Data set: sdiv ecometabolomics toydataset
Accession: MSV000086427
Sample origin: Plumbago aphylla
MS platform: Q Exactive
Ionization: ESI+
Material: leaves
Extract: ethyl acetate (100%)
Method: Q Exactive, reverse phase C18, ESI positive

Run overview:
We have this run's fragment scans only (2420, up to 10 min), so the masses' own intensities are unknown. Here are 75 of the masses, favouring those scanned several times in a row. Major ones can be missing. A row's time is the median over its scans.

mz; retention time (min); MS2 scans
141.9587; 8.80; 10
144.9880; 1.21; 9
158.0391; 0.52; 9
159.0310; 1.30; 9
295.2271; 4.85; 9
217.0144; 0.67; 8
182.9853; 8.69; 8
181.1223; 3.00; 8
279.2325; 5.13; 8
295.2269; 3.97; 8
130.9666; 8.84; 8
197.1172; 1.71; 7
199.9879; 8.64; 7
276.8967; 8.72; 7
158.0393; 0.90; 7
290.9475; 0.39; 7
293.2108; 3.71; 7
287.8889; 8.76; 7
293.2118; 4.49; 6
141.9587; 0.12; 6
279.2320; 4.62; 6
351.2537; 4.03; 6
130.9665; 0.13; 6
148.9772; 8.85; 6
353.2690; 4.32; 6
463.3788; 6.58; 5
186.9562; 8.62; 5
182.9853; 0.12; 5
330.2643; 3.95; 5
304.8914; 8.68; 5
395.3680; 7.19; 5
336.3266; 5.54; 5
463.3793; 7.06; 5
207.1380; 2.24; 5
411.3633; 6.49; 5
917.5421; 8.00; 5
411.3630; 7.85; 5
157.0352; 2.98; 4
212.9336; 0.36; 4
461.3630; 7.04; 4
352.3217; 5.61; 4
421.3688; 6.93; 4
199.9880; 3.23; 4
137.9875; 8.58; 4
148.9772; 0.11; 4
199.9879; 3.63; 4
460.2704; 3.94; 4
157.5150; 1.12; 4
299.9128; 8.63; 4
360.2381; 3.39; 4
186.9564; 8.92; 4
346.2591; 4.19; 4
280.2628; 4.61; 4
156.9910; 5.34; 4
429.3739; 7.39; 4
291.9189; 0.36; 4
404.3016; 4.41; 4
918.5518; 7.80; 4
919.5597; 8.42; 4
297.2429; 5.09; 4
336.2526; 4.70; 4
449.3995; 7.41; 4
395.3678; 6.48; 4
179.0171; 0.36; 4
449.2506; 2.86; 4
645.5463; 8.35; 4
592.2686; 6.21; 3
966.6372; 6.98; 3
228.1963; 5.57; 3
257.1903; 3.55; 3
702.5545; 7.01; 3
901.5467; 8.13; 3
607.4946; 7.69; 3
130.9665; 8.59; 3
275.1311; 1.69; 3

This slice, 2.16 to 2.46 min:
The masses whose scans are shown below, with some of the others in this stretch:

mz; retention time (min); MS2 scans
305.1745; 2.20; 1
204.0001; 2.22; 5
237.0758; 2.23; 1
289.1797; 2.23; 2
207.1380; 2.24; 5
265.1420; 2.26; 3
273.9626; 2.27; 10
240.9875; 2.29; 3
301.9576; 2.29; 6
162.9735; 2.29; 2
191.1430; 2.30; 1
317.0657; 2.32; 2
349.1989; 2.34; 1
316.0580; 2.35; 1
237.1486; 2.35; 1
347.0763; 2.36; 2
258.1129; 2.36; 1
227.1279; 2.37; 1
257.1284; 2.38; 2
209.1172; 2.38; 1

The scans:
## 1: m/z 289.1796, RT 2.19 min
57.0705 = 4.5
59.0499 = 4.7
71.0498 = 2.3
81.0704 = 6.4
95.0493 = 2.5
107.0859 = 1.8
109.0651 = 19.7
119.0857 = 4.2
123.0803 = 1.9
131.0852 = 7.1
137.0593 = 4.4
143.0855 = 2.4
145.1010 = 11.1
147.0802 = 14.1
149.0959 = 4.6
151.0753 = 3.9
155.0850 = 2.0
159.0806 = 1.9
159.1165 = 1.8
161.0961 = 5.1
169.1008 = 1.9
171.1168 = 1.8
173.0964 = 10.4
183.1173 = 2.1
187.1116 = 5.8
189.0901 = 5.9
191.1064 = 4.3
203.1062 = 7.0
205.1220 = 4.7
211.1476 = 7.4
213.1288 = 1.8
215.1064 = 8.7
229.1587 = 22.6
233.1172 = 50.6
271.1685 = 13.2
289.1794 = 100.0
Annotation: Composition C18H25O3+; not identified further.

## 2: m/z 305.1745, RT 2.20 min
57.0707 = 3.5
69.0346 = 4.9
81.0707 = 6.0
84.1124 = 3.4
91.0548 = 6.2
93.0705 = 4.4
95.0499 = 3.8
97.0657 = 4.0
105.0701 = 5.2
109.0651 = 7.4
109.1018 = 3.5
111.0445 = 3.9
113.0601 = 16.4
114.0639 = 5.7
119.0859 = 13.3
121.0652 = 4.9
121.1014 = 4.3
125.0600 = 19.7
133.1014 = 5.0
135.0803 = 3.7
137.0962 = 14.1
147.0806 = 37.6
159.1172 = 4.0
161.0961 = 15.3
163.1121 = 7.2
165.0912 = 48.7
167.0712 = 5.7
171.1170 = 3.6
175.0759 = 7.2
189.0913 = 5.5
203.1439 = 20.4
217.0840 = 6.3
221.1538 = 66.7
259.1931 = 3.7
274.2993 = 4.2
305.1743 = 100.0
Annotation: Composition C18H25O4+; not identified further.

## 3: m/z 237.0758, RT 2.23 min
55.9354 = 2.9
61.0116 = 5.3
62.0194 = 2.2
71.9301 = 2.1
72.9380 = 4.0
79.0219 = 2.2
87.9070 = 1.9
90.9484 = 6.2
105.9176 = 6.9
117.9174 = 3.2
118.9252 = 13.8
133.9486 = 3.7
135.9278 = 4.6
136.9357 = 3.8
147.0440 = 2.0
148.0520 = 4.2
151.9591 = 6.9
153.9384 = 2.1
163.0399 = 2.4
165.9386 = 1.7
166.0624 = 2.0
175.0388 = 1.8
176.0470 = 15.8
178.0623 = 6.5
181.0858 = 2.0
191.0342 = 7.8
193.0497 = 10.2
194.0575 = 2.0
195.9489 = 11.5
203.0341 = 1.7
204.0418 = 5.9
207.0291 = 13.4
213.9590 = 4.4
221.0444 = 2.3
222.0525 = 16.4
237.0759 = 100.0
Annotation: Composition C12H13O5+; not identified further.
Ranked candidates for C12H12O5 [M+H]+:
0.36 6,7,8-trimethoxychromen-2-one, COc1cc2ccc(=O)oc2c(OC)c1OC
0.08 5,7,8-Trimethoxycoumarin, COc1cc(OC)c2ccc(=O)oc2c1OC
0.08 4,5,8-trimethoxychromen-2-one, COc1ccc(OC)c2c(OC)cc(=O)oc12
0.05 Schinicoumarin, COc1ccc2cc(OC)c(=O)oc2c1OC
0.43 none of these

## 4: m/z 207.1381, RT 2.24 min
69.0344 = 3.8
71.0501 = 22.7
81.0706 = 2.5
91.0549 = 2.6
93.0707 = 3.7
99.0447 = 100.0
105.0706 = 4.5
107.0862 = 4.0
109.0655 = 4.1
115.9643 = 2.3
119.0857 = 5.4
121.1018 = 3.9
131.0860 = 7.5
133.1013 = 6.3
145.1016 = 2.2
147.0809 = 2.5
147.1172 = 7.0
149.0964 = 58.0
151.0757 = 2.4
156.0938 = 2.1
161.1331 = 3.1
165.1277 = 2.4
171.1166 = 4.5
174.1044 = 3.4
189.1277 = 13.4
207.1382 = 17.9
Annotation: Composition C13H19O2+; not identified further.

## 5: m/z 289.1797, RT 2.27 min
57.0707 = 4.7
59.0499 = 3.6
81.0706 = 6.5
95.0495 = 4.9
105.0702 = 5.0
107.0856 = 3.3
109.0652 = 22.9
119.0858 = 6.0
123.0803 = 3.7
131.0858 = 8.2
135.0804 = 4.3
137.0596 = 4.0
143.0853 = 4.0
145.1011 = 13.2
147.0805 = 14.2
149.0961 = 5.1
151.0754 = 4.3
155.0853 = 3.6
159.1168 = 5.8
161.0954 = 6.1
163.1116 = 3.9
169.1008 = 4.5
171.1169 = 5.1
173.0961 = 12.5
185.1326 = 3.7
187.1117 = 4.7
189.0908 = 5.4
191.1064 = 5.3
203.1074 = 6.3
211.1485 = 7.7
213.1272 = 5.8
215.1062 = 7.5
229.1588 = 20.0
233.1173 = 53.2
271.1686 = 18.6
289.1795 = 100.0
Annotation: Composition C18H25O3+; not identified further.

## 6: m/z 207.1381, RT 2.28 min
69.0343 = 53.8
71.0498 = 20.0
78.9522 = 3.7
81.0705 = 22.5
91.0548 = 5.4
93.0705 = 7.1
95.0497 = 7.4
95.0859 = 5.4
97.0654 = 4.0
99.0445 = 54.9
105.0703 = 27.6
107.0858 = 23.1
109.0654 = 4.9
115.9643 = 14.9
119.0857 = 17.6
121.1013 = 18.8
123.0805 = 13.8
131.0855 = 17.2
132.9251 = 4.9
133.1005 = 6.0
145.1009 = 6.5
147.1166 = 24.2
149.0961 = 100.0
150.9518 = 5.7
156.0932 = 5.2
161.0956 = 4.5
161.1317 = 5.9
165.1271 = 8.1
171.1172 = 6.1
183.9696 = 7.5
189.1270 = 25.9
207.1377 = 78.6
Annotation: Composition C13H19O2+; not identified further.

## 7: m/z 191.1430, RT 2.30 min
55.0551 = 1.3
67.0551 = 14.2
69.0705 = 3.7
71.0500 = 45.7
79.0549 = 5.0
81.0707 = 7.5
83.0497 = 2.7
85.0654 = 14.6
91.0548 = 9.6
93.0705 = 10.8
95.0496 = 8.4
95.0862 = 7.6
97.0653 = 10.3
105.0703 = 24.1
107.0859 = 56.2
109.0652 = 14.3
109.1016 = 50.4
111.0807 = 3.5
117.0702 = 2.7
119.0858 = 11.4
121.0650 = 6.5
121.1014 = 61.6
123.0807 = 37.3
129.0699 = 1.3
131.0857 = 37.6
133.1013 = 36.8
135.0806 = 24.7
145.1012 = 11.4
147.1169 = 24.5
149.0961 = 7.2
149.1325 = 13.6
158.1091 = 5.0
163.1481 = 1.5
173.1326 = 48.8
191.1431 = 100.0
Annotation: Composition C13H19O+; not identified further.
Ranked candidates for C13H18O [M+H]+:
0.25 4-(2,6,6-trimethylcyclohex-2-en-1-ylidene)but-3-en-2-one, CC(=O)C=C=C1C(C)=CCCC1(C)C
0.07 4-(6,6-dimethyl-2-bicyclo[3.1.1]hept-2-enyl)but-3-en-2-one, CC(=O)C=CC1=CCC2CC1C2(C)C
0.04 6,10-dimethylundeca-3,5,7,9-tetraen-2-one, CC(=O)C=CC=C(C)C=CC=C(C)C
0.04 CC(=O)C=CC1=C(C)CC2C1C2(C)C
0.60 none of these

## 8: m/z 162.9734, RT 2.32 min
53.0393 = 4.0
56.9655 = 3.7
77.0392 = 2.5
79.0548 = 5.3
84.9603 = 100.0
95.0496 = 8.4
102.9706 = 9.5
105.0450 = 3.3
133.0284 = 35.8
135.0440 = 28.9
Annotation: Likely calcium adduct ion: CaC3H7O3S+.

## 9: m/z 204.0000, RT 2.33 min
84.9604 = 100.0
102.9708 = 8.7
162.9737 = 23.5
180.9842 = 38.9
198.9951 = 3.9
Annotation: Likely inorganic or metal-containing ion.

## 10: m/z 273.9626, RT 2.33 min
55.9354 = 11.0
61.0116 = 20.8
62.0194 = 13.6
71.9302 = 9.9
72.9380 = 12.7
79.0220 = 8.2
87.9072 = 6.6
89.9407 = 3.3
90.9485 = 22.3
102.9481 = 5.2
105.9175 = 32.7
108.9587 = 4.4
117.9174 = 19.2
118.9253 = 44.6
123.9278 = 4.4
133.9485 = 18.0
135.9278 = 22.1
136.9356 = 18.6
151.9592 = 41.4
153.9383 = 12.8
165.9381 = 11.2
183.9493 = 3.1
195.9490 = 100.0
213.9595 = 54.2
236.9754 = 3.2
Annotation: Likely inorganic or metal-containing ion.

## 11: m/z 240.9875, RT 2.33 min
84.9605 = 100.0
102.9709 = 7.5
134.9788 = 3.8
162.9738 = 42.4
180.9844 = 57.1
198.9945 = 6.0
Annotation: Likely inorganic or metal-containing ion.

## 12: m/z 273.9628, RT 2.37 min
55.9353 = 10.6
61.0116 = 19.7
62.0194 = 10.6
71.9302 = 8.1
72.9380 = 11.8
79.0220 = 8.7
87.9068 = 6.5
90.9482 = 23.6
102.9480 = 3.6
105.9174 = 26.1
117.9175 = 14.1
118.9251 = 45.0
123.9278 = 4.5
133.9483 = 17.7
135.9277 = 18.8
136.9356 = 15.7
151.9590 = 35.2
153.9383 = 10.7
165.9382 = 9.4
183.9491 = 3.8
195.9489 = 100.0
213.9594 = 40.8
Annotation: Likely inorganic or metal-containing ion.

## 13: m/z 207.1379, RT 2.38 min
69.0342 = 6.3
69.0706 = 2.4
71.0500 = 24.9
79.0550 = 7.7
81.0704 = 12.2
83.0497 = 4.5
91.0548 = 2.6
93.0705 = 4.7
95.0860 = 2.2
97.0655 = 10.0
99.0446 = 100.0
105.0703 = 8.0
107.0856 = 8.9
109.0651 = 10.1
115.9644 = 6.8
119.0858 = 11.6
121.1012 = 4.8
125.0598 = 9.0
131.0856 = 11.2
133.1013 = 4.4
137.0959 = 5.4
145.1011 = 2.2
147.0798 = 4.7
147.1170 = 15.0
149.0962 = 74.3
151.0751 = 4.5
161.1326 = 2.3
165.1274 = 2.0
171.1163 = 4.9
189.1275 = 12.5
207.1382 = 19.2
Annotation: Composition C13H19O2+; not identified further.

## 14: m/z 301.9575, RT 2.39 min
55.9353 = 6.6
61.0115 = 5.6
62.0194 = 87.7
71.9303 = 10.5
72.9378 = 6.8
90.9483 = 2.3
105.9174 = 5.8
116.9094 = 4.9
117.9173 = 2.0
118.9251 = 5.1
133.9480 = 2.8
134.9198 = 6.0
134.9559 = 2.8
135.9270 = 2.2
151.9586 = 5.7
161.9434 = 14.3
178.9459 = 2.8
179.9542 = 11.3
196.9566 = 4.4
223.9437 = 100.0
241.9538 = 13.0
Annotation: Likely inorganic or metal-containing ion.

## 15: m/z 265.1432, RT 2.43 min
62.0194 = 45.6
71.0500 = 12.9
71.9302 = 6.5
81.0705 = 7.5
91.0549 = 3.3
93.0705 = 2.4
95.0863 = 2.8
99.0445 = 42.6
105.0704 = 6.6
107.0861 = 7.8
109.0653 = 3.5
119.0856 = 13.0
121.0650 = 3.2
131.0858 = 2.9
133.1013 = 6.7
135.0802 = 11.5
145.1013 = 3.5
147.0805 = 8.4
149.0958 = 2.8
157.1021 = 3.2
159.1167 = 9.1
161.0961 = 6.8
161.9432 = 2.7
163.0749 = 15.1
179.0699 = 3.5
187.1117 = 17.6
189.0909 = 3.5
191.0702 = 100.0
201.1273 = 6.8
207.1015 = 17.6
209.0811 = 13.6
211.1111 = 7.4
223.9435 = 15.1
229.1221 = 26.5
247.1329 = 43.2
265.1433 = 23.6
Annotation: Composition C15H21O4+; not identified further.

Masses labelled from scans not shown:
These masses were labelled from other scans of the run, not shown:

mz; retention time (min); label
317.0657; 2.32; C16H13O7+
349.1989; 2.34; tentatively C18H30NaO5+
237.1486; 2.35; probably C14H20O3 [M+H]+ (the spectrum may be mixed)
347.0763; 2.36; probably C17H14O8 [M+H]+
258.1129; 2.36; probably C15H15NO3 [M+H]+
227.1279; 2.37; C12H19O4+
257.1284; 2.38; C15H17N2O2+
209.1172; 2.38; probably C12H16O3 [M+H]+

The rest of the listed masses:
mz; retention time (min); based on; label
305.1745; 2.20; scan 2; C18H25O4+
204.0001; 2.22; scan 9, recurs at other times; probably an inorganic or metal-containing ion (perhaps background, or a peak's tail)
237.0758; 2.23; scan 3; C12H13O5+
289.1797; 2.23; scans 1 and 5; C18H25O3+
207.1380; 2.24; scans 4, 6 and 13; C13H19O2+
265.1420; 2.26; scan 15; C15H21O4+
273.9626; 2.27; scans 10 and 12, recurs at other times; probably an inorganic or metal-containing ion (perhaps background, or a peak's tail)
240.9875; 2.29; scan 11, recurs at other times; probably an inorganic or metal-containing ion (perhaps background, or a peak's tail)
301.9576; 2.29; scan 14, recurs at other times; probably an inorganic or metal-containing ion (perhaps background, or a peak's tail)
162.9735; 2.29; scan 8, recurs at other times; probably a calcium adduct ion (perhaps background, or a peak's tail)
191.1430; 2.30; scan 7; C13H19O+
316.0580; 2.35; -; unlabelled